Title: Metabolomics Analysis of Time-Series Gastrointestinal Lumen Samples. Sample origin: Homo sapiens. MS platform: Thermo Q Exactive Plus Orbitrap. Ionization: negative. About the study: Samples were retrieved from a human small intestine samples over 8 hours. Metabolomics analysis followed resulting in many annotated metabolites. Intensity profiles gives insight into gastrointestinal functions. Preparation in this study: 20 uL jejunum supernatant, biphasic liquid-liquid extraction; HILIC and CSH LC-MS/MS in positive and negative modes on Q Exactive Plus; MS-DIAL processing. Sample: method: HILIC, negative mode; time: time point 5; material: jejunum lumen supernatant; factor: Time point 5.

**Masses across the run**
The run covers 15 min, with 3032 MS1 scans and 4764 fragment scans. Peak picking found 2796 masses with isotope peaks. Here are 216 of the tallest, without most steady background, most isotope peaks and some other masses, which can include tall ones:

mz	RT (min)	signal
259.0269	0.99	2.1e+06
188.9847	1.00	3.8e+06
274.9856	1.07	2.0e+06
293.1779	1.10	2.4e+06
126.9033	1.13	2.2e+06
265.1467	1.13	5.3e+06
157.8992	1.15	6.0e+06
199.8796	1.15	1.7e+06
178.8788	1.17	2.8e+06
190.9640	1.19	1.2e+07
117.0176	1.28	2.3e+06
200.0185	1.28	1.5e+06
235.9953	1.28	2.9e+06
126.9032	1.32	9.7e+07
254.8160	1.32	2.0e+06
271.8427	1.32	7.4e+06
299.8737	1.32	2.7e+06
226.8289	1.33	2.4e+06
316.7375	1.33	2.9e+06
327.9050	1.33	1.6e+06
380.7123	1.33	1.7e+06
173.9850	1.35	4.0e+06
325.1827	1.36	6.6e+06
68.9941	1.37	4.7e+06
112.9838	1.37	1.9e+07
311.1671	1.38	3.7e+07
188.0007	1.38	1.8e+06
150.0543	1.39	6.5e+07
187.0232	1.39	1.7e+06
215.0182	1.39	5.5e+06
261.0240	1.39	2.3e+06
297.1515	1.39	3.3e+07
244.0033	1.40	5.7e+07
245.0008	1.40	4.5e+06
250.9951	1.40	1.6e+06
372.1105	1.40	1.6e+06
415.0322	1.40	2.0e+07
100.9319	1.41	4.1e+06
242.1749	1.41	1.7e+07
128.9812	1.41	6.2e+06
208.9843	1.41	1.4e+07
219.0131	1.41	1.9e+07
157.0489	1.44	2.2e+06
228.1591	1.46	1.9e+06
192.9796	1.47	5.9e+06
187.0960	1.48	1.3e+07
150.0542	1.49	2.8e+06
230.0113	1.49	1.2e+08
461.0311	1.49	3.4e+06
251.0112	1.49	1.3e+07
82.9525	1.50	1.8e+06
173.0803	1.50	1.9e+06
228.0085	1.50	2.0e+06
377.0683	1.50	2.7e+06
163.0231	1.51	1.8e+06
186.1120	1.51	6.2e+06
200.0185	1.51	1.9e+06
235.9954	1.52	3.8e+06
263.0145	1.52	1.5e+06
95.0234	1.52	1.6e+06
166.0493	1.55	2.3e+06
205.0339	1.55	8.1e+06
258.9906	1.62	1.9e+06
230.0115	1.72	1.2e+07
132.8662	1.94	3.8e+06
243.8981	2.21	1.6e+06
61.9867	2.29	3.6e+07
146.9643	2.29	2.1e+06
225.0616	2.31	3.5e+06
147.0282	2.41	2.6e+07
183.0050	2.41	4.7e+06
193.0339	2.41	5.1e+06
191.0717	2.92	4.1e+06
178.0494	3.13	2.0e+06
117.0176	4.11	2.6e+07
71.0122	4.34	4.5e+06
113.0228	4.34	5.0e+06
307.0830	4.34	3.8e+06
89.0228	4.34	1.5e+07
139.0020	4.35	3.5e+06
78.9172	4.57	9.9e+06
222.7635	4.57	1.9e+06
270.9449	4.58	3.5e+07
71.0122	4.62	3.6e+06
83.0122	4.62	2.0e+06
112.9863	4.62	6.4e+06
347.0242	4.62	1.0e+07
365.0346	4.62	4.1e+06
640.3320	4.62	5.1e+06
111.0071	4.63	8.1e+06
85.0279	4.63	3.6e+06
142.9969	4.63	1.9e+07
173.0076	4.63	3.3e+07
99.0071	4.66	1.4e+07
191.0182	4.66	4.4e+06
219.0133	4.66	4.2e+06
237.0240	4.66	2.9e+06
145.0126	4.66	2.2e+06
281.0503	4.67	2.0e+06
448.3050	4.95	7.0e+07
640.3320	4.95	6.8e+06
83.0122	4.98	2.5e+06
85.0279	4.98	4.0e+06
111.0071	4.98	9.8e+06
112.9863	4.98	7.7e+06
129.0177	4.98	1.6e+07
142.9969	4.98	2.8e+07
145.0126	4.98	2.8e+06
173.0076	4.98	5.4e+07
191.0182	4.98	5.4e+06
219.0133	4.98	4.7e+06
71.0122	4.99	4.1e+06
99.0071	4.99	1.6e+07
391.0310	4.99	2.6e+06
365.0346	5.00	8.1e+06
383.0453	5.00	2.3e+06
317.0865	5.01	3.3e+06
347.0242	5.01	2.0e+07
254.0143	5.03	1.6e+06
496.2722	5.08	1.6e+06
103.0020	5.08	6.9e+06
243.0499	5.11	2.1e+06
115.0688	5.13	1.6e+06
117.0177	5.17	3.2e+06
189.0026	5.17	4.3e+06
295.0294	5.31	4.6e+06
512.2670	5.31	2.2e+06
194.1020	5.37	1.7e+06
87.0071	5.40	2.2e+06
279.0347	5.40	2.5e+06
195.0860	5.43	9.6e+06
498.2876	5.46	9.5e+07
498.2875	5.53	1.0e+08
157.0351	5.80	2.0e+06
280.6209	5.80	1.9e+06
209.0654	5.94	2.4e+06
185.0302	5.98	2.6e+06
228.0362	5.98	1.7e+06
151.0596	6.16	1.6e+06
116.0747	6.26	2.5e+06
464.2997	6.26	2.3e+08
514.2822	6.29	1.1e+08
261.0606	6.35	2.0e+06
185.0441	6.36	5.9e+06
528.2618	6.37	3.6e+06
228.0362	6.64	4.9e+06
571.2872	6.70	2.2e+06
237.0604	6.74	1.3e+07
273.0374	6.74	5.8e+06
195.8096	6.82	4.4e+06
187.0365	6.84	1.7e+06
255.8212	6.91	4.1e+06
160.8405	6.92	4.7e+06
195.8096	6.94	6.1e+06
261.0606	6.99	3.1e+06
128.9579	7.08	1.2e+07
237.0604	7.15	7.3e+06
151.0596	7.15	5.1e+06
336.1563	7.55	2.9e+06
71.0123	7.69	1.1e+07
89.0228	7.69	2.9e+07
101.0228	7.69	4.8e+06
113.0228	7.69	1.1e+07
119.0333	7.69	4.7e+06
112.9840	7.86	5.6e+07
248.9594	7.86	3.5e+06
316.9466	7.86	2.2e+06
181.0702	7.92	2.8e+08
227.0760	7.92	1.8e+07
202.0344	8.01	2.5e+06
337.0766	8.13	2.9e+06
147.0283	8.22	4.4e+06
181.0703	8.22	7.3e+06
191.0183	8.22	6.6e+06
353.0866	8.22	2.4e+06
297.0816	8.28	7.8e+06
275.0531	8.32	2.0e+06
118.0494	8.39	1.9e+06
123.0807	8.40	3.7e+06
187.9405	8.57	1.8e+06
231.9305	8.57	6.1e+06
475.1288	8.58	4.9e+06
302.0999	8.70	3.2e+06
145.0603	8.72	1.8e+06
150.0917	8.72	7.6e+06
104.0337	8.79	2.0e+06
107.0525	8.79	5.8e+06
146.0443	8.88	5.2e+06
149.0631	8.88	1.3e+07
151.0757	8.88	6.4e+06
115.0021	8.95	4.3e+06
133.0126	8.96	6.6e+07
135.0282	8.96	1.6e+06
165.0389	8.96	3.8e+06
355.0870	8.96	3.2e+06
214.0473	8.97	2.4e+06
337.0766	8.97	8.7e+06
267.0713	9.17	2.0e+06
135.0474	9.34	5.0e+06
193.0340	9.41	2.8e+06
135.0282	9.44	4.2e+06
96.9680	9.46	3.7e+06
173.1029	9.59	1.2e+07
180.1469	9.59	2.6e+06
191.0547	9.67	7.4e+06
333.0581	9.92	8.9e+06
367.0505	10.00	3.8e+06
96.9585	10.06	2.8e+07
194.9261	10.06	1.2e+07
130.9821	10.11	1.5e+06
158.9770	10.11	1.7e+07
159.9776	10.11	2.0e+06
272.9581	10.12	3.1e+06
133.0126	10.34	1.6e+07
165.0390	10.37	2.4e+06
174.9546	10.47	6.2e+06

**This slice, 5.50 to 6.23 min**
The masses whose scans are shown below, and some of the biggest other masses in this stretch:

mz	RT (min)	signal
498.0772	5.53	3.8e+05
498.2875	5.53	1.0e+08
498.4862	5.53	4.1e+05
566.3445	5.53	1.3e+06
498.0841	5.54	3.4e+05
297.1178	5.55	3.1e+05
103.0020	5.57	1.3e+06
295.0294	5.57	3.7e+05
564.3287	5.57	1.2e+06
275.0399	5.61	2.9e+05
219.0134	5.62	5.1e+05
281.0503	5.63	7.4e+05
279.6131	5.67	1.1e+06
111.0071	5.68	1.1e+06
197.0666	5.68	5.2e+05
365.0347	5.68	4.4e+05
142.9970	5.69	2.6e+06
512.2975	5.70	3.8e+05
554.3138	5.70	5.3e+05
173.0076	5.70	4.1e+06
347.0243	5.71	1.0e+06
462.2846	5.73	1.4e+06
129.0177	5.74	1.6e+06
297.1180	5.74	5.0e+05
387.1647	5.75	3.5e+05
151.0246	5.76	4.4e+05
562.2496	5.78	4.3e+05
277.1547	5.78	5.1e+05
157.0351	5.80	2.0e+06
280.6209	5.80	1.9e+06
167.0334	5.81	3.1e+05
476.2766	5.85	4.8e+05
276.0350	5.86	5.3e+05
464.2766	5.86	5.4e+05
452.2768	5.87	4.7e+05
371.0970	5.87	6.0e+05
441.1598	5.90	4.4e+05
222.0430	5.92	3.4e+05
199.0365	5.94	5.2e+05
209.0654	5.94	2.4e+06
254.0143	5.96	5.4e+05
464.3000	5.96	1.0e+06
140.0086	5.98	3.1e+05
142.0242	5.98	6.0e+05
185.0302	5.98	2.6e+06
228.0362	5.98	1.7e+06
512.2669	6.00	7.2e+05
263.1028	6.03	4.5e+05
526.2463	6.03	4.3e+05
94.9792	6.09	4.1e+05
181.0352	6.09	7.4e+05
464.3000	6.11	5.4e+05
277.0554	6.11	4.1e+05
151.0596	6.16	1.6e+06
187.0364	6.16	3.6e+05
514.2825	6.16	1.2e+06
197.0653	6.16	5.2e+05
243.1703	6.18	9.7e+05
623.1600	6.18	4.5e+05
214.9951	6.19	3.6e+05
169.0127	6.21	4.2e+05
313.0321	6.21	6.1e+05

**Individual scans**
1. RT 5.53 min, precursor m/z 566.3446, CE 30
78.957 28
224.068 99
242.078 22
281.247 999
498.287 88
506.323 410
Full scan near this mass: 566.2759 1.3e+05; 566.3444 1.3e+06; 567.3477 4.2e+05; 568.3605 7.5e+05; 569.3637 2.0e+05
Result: Fragments are those of a lysophosphatidylcholine. Mass fits LPC 18:1, C26H52NO7P, as [M+HCOO]-.
Annotated peaks:
- 506.323 C25H49NO7P- (C2H4O2 lost)
- 281.247 C18H33O2-

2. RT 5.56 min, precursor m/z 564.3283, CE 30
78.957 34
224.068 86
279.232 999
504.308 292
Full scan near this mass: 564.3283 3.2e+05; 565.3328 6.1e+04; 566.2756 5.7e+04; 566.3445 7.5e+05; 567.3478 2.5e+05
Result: LPC 18:2, C26H50NO7P, [M+HCOO]-; lysophosphatidylcholine by its class-specific fragments.
Annotated peaks:
- 504.308 C25H47NO7P- (C2H4O2 lost)
- 279.232 C18H31O2-

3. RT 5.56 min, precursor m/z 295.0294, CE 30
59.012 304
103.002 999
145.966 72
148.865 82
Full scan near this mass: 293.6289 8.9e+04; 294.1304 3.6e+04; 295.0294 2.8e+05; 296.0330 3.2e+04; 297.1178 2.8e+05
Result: Ion C9H11O11-, likely [M-H]- of C9H12O11; structure open. A better scan would help confirm this.
Annotated peaks:
- 103.002 C3H3O4- (C6H8O7 lost)
- 59.012 C2H3O2-

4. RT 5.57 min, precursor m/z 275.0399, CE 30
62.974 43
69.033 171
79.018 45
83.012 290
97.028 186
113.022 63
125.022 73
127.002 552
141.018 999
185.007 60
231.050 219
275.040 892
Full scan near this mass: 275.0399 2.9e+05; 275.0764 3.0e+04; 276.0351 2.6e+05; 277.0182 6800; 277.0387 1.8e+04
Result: Tentative formulas, best first: C10H11O9- 0.69; C11H15O4S2- 0.18; C11H7N4O5- 0.11. The first would be C10H12O9 as [M-H]-. Assuming C10H11O9-: fragments: 231.050 C9H11O7-, 185.007 C7H5O6-, 141.018 C6H5O4-, 127.002 C5H3O4-, 125.022 C6H5O3-, 113.022 C5H5O3-, 97.028 C5H5O2-, 83.012 C4H3O2-, 79.018 C5H3O-, 69.033 C4H5O-. Losses from the precursor: CO2 to 231.050.

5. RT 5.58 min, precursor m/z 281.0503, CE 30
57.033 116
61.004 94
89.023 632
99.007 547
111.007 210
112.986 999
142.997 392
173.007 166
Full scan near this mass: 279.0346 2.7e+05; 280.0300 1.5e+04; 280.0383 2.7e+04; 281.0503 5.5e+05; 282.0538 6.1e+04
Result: Best ion formula, uncertain: C9H13O10-.
Possible structures for C9H14O10 [M-H]- (probability):
- 2,3,5-trihydroxy-4-(2-hydroxypropanoyloxy)hexanedioic acid, CC(O)C(=O)OC(C(O)C(=O)O)C(O)C(O)C(=O)O (6%)
- O=C(O)CC(O)(CC(=O)OC(O)C(O)CO)C(=O)O (4%)
- O=C(O)C(C(=O)O)C1(O)OC(CO)C(O)C(O)C1O (in silico) (3%)
- none of these (87%)
Annotated peaks:
- 173.007 C6H5O6- (C3H8O4 lost)
- 142.997 C5H3O5- (C4H10O5 lost)
- 112.986 C4HO4- (C5H12O6 lost)
- 111.007 C5H3O3- (C4H10O7 lost)
- 99.007 C4H3O3- (C5H10O7 lost)
- 89.023 C3H5O3- (C6H8O7 lost)
- 57.033 C3H5O-

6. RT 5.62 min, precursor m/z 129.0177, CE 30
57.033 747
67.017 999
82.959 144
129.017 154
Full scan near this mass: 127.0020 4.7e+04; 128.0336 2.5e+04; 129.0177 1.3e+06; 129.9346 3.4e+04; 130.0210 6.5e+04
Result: Best ion formula, uncertain: C5H5O4-.
Annotated peaks:
- 129.017 C5H5O4- (precursor)
- 67.017 C4H3O- (CH2O3 lost)
- 57.033 C3H5O- (C2O3 lost)

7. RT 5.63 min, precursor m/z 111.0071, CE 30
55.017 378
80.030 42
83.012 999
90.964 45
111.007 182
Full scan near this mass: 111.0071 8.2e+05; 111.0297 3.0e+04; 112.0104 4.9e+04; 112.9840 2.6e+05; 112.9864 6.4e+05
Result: Ion C5H3O3-, likely [M-H]- of C5H4O3; structure open.
Possible structures for C5H4O3 [M-H]- (probability):
- 3-hydroxy-2H-pyran-2-one, O=c1occcc1O (17%)
- 3-Hydroxy-4H-pyran-4-one, O=c1ccocc1O (5%)
- none of these (78%)
Annotated peaks:
- 111.007 C5H3O3- (precursor)
- 83.012 C4H3O2- (CO lost)
- 55.017 C3H3O- (C2O2 lost)

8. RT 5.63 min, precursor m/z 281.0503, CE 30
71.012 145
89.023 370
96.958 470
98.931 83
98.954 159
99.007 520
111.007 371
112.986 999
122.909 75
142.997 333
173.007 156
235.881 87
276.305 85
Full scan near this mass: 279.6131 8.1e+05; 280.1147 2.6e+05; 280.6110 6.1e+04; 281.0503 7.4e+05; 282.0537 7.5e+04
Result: Best ion formula, uncertain: C9H13O10-.
Possible structures for C9H14O10 [M-H]- (probability):
- 2,3,5-trihydroxy-4-(2-hydroxypropanoyloxy)hexanedioic acid, CC(O)C(=O)OC(C(O)C(=O)O)C(O)C(O)C(=O)O (6%)
- O=C(O)CC(O)(CC(=O)OC(O)C(O)CO)C(=O)O (4%)
- O=C(O)C(C(=O)O)C1(O)OC(CO)C(O)C(O)C1O (in silico) (3%)
- none of these (87%)
Annotated peaks:
- 173.007 C6H5O6- (C3H8O4 lost)
- 142.997 C5H3O5- (C4H10O5 lost)
- 112.986 C4HO4- (C5H12O6 lost)
- 111.007 C5H3O3- (C4H10O7 lost)
- 99.007 C4H3O3- (C5H10O7 lost)
- 89.023 C3H5O3- (C6H8O7 lost)
- 71.012 C3H3O2-

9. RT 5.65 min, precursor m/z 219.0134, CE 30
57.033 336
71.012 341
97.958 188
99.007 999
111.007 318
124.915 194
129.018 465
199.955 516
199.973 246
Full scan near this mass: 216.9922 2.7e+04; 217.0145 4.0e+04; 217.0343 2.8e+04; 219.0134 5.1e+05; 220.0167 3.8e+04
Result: Best ion formula, uncertain: C7H7O8-.
Annotated peaks:
- 129.018 C5H5O4- (C2H2O4 lost)
- 111.007 C5H3O3- (C2H4O5 lost)
- 99.007 C4H3O3- (C3H4O5 lost)
- 71.012 C3H3O2- (C4H4O6 lost)
- 57.033 C3H5O- (C4H2O7 lost)

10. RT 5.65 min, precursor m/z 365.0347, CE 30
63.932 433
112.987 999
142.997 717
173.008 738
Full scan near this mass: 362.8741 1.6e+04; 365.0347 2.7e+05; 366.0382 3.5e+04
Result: Best ion formula, uncertain: C12H13O13-. Another ion of the same compound would help confirm this.
Annotated peaks:
- 173.008 C6H5O6- (C6H8O7 lost)
- 142.997 C5H3O5-
- 112.987 C4HO4-

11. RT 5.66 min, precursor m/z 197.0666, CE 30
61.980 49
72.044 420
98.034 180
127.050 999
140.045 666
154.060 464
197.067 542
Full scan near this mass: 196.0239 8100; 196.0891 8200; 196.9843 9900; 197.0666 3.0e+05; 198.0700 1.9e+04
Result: Putatively 5-Acetylamino-6-amino-3-methyluracil (C7H10N4O3, [M-H]-): CC(=O)Nc1c(N)[nH]c(=O)n(C)c1=O. Class: Organic nitrogen compounds > Organonitrogen compounds.
Annotated peaks:
- 197.067 C7H9N4O3- (precursor)
- 154.060 C6H8N3O2- (HNCO lost)
- 140.045 C5H6N3O2- (piece *c1c(N)[nH]c(=O)n(C)c1=O)
- 127.050 C5H7N2O2- (C2H2N2O lost)
- 98.034 C3H4N3O- (C4H5NO2 lost)
- 72.044 C3H6NO- (C4H3N3O2 lost)

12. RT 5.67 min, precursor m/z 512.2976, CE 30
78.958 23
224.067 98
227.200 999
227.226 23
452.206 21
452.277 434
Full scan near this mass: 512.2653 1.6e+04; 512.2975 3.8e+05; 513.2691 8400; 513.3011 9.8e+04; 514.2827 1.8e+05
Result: Fragments are those of a lysophosphatidylcholine. Mass fits LPC 14:0, C22H46NO7P, as [M+HCOO]-.
Annotated peaks:
- 452.277 C21H43NO7P- (C2H4O2 lost)
- 227.200 C14H27O2-

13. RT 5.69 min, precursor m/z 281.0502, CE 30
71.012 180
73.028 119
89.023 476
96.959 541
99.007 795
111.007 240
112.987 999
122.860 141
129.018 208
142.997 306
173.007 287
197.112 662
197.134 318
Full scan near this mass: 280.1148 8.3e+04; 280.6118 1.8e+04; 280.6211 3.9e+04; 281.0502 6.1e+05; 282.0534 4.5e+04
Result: Best ion formula, uncertain: C9H13O10-.
Possible structures for C9H14O10 [M-H]- (probability):
- 2,3,5-trihydroxy-4-(2-hydroxypropanoyloxy)hexanedioic acid, CC(O)C(=O)OC(C(O)C(=O)O)C(O)C(O)C(=O)O (6%)
- O=C(O)CC(O)(CC(=O)OC(O)C(O)CO)C(=O)O (4%)
- O=C(O)C(C(=O)O)C1(O)OC(CO)C(O)C(O)C1O (in silico) (3%)
- none of these (87%)
Annotated peaks:
- 173.007 C6H5O6- (C3H8O4 lost)
- 142.997 C5H3O5- (C4H10O5 lost)
- 129.018 C5H5O4- (C4H8O6 lost)
- 112.987 C4HO4- (C5H12O6 lost)
- 111.007 C5H3O3- (C4H10O7 lost)
- 99.007 C4H3O3- (C5H10O7 lost)
- 89.023 C3H5O3- (C6H8O7 lost)
- 73.028 C3H5O2-
- 71.012 C3H3O2-

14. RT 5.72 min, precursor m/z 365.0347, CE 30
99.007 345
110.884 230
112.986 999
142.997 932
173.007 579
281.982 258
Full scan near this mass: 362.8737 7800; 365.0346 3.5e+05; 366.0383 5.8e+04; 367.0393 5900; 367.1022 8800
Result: Best ion formula, uncertain: C12H13O13-. Another ion of the same compound would help confirm this.
Annotated peaks:
- 173.007 C6H5O6- (C6H8O7 lost)
- 142.997 C5H3O5-
- 112.986 C4HO4-
- 99.007 C4H3O3-

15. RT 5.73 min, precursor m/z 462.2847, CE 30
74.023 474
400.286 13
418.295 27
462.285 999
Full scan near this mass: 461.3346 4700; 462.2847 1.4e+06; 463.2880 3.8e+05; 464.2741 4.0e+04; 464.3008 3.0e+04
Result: Ion C26H40NO6-, likely [M-H]- of C26H41NO6; structure open. Class: Steroids and steroid derivatives.
Annotated peaks:
- 462.285 C26H40NO6- (precursor)
- 418.295 C25H40NO4- (CO2 lost)
- 74.023 C2H4NO2-

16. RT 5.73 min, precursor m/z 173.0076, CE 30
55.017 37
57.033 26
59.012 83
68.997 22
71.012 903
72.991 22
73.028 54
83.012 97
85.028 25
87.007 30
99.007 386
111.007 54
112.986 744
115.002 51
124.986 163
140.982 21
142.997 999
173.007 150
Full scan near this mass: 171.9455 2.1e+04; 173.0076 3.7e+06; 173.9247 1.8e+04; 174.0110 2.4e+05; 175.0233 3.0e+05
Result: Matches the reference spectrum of Dehydroascorbic acid. Formula C6H6O6, ion [M-H]-, structure O=C1OC(C(O)CO)C(=O)C1=O. Belongs to Organoheterocyclic compounds > Lactones.
Annotated peaks:
- 173.007 C6H5O6- (precursor)
- 142.997 C5H3O5- (CH2O lost)
- 115.002 C4H3O4- (C2H2O2 lost)
- 112.986 C4HO4- (piece *C1OC(=O)C(=O)C1=O)
- 111.007 C5H3O3- (CH2O3 lost)
- 99.007 C4H3O3- (C2H2O3 lost)
- 87.007 C3H3O3- (C3H2O3 lost)
- 85.028 C4H5O2- (C2O4 lost)
- 83.012 C4H3O2- (C2H2O4 lost)
- 73.028 C3H5O2- (C3O4 lost)
- 72.991 C2HO3- (C4H4O3 lost)
- 71.012 C3H3O2- (C3H2O4 lost)
- 68.997 C3HO2- (C3H4O4 lost)
- 59.012 C2H3O2- acetate or sugar cross-ring ion
- 57.033 C3H5O- (C3O5 lost)
- 55.017 C3H3O- (C3H2O5 lost)

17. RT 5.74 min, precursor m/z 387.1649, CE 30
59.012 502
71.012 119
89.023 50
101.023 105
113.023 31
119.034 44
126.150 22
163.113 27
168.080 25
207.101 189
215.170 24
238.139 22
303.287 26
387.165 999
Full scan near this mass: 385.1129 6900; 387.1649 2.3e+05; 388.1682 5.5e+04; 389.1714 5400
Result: Ion C18H27O9-, likely [M-H]- of C18H28O9; structure open. Class: Fatty Acyls.
Annotated peaks:
- 387.165 C18H27O9- (precursor)
- 207.101 C12H15O3- (C6H12O6 lost)
- 119.034 C4H7O4-
- 113.023 C5H5O3-
- 101.023 C4H5O3-
- 89.023 C3H5O3-
- 71.012 C3H3O2-
- 59.012 C2H3O2-

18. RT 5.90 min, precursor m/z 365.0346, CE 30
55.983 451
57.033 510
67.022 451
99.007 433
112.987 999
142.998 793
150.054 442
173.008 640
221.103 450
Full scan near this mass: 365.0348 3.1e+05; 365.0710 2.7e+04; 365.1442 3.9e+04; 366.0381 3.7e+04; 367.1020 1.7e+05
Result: The ion is C12H13O13-. Another ion of the same compound would help confirm this.
Annotated peaks:
- 173.008 C6H5O6- (C6H8O7 lost)
- 142.998 C5H3O5-
- 112.987 C4HO4-
- 99.007 C4H3O3-
- 57.033 C3H5O-

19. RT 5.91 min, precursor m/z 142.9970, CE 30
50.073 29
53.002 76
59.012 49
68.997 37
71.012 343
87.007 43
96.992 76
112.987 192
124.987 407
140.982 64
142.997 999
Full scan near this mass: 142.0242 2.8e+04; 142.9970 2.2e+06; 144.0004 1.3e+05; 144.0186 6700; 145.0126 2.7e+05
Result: The ion is C5H3O5-.
Annotated peaks:
- 142.997 C5H3O5- (precursor)
- 112.987 C4HO4- (CH2O lost)
- 96.992 C4HO3- (CH2O2 lost)
- 87.007 C3H3O3- (C2O2 lost)
- 71.012 C3H3O2- (C2O3 lost)
- 68.997 C3HO2- (C2H2O3 lost)
- 59.012 C2H3O2- (C3O3 lost)
- 53.002 C3HO- (C2H2O4 lost)

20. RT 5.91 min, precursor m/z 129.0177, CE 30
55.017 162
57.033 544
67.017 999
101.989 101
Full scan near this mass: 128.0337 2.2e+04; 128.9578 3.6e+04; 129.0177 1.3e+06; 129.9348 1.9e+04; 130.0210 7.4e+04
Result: The ion is C5H5O4-.
Annotated peaks:
- 67.017 C4H3O- (CH2O3 lost)
- 57.033 C3H5O- (C2O3 lost)
- 55.017 C3H3O- (C2H2O3 lost)

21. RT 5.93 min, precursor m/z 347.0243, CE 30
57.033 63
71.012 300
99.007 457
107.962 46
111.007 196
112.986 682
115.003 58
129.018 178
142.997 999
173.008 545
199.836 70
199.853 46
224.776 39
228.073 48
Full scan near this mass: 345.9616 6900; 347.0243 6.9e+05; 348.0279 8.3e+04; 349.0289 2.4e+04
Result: The ion is C12H11O12-.
Annotated peaks:
- 173.008 C6H5O6- (C6H6O6 lost)
- 142.997 C5H3O5-
- 129.018 C5H5O4-
- 115.003 C4H3O4-
- 112.986 C4HO4-
- 111.007 C5H3O3-
- 99.007 C4H3O3-
- 71.012 C3H3O2-
- 57.033 C3H5O-

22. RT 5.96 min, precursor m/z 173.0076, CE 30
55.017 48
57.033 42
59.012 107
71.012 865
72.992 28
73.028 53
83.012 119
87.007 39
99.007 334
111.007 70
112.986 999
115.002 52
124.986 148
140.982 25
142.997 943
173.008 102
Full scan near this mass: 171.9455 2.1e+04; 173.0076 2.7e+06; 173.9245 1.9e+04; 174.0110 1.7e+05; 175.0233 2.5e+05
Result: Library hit: Dehydroascorbic acid; C6H6O6; [M-H]-; C(O)(CO)C1OC(=O)C(=O)C1=O. Class: Organoheterocyclic compounds / Lactones.
Annotated peaks:
- 173.008 C6H5O6- (precursor)
- 142.997 C5H3O5- (CH2O lost)
- 115.002 C4H3O4- (C2H2O2 lost)
- 112.986 C4HO4- (piece *C1OC(=O)C(=O)C1=O)
- 111.007 C5H3O3- (CH2O3 lost)
- 99.007 C4H3O3- (C2H2O3 lost)
- 87.007 C3H3O3- (C3H2O3 lost)
- 83.012 C4H3O2- (C2H2O4 lost)
- 73.028 C3H5O2- (C3O4 lost)
- 72.992 C2HO3- (C4H4O3 lost)
- 71.012 C3H3O2- (C3H2O4 lost)
- 59.012 C2H3O2- acetate or sugar cross-ring ion
- 57.033 C3H5O- (C3O5 lost)
- 55.017 C3H3O- (C3H2O5 lost)

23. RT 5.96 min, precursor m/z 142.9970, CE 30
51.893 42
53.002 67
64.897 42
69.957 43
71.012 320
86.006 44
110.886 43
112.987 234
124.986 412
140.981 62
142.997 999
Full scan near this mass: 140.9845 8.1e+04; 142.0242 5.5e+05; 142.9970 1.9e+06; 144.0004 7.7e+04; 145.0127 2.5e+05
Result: The ion is C5H3O5-.
Annotated peaks:
- 142.997 C5H3O5- (precursor)
- 112.987 C4HO4- (CH2O lost)
- 71.012 C3H3O2- (C2O3 lost)
- 53.002 C3HO- (C2H2O4 lost)

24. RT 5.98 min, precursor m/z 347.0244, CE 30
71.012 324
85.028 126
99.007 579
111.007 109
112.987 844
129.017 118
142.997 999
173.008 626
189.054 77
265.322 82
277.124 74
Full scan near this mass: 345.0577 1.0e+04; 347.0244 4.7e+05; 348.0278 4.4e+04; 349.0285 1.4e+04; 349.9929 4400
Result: The ion is C12H11O12-.
Annotated peaks:
- 173.008 C6H5O6- (C6H6O6 lost)
- 142.997 C5H3O5-
- 129.017 C5H5O4-
- 112.987 C4HO4-
- 111.007 C5H3O3-
- 99.007 C4H3O3-
- 85.028 C4H5O2-
- 71.012 C3H3O2-

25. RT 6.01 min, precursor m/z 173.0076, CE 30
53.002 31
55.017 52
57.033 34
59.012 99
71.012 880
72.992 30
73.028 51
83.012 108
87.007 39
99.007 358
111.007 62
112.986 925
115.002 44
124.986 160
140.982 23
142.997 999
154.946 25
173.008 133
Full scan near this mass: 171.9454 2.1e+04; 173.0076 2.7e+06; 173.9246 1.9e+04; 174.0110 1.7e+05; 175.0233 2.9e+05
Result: [M-H]- of Dehydroascorbic acid (C6H6O6); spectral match. O=C1OC(C(O)CO)C(=O)C1=O. (Organoheterocyclic compounds > Lactones).
Annotated peaks:
- 173.008 C6H5O6- (precursor)
- 142.997 C5H3O5- (CH2O lost)
- 115.002 C4H3O4- (C2H2O2 lost)
- 112.986 C4HO4- (piece *C1OC(=O)C(=O)C1=O)
- 111.007 C5H3O3- (CH2O3 lost)
- 99.007 C4H3O3- (C2H2O3 lost)
- 87.007 C3H3O3- (C3H2O3 lost)
- 83.012 C4H3O2- (C2H2O4 lost)
- 73.028 C3H5O2- (C3O4 lost)
- 72.992 C2HO3- (C4H4O3 lost)
- 71.012 C3H3O2- (C3H2O4 lost)
- 59.012 C2H3O2- acetate or sugar cross-ring ion
- 57.033 C3H5O- (C3O5 lost)
- 55.017 C3H3O- (C3H2O5 lost)
- 53.002 C3HO- (C3H4O5 lost)

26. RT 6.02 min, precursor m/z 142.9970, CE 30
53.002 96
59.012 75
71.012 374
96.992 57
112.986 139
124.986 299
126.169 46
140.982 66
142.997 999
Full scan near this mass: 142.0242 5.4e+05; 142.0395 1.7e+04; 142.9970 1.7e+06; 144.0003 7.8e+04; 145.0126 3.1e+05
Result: The ion is C5H3O5-.
Annotated peaks:
- 142.997 C5H3O5- (precursor)
- 112.986 C4HO4- (CH2O lost)
- 96.992 C4HO3- (CH2O2 lost)
- 71.012 C3H3O2- (C2O3 lost)
- 59.012 C2H3O2- (C3O3 lost)
- 53.002 C3HO- (C2H2O4 lost)

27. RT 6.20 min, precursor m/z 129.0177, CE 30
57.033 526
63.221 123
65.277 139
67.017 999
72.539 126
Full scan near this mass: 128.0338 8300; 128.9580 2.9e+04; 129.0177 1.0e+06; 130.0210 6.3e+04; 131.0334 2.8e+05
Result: The ion is C5H5O4-.
Annotated peaks:
- 67.017 C4H3O- (CH2O3 lost)
- 57.033 C3H5O- (C2O3 lost)

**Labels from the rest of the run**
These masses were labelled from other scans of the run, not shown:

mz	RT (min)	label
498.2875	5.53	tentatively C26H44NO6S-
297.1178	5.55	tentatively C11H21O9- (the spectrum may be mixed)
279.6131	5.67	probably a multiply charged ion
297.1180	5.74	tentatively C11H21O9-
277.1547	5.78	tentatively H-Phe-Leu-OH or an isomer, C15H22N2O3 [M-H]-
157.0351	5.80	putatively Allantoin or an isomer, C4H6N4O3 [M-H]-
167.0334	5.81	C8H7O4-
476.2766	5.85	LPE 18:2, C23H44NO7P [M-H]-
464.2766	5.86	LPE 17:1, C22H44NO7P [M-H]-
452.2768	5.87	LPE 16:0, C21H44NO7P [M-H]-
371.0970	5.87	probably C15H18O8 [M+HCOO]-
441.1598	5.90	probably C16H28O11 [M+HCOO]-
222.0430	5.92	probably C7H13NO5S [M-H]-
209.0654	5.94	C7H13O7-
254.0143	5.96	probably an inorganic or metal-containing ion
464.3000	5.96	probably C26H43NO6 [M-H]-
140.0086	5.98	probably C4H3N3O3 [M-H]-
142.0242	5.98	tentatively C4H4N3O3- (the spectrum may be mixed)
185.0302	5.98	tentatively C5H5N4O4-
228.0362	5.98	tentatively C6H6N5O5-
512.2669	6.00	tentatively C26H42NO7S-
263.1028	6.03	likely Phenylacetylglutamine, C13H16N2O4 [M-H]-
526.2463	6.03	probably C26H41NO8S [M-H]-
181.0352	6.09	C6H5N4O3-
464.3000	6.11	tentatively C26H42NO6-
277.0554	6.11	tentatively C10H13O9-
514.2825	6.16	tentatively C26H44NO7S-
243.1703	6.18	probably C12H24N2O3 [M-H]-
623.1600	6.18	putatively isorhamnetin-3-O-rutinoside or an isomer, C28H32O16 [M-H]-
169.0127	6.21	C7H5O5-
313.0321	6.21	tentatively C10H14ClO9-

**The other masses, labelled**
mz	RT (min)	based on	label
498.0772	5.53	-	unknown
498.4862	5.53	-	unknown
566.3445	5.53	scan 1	LPC 18:1, C26H52NO7P [M+HCOO]-
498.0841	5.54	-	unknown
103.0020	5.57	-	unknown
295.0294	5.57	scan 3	probably C9H12O11 [M-H]-
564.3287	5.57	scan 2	LPC 18:2, C26H50NO7P [M+HCOO]-
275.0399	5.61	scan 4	unknown
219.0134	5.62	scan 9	tentatively C7H7O8-
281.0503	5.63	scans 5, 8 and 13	tentatively C9H13O10-
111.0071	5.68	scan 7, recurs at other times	probably C5H4O3 [M-H]- (perhaps background, or a peak's tail)
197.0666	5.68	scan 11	putatively 5-Acetylamino-6-amino-3-methyluracil, C7H10N4O3 [M-H]-
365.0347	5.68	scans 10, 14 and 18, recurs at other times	tentatively C12H13O13- (perhaps background, or a peak's tail)
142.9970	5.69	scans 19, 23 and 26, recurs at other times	C5H3O5- (perhaps background, or a peak's tail)
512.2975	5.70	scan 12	LPC 14:0, C22H46NO7P [M+HCOO]-
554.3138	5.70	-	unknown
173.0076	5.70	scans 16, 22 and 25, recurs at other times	putatively Dehydroascorbic acid, C6H6O6 [M-H]- (perhaps background, or a peak's tail)
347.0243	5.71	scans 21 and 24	C12H11O12-
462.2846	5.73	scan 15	probably C26H41NO6 [M-H]-
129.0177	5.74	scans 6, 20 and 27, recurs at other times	tentatively C5H5O4- (perhaps background, or a peak's tail)
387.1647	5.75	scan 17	probably C18H28O9 [M-H]-
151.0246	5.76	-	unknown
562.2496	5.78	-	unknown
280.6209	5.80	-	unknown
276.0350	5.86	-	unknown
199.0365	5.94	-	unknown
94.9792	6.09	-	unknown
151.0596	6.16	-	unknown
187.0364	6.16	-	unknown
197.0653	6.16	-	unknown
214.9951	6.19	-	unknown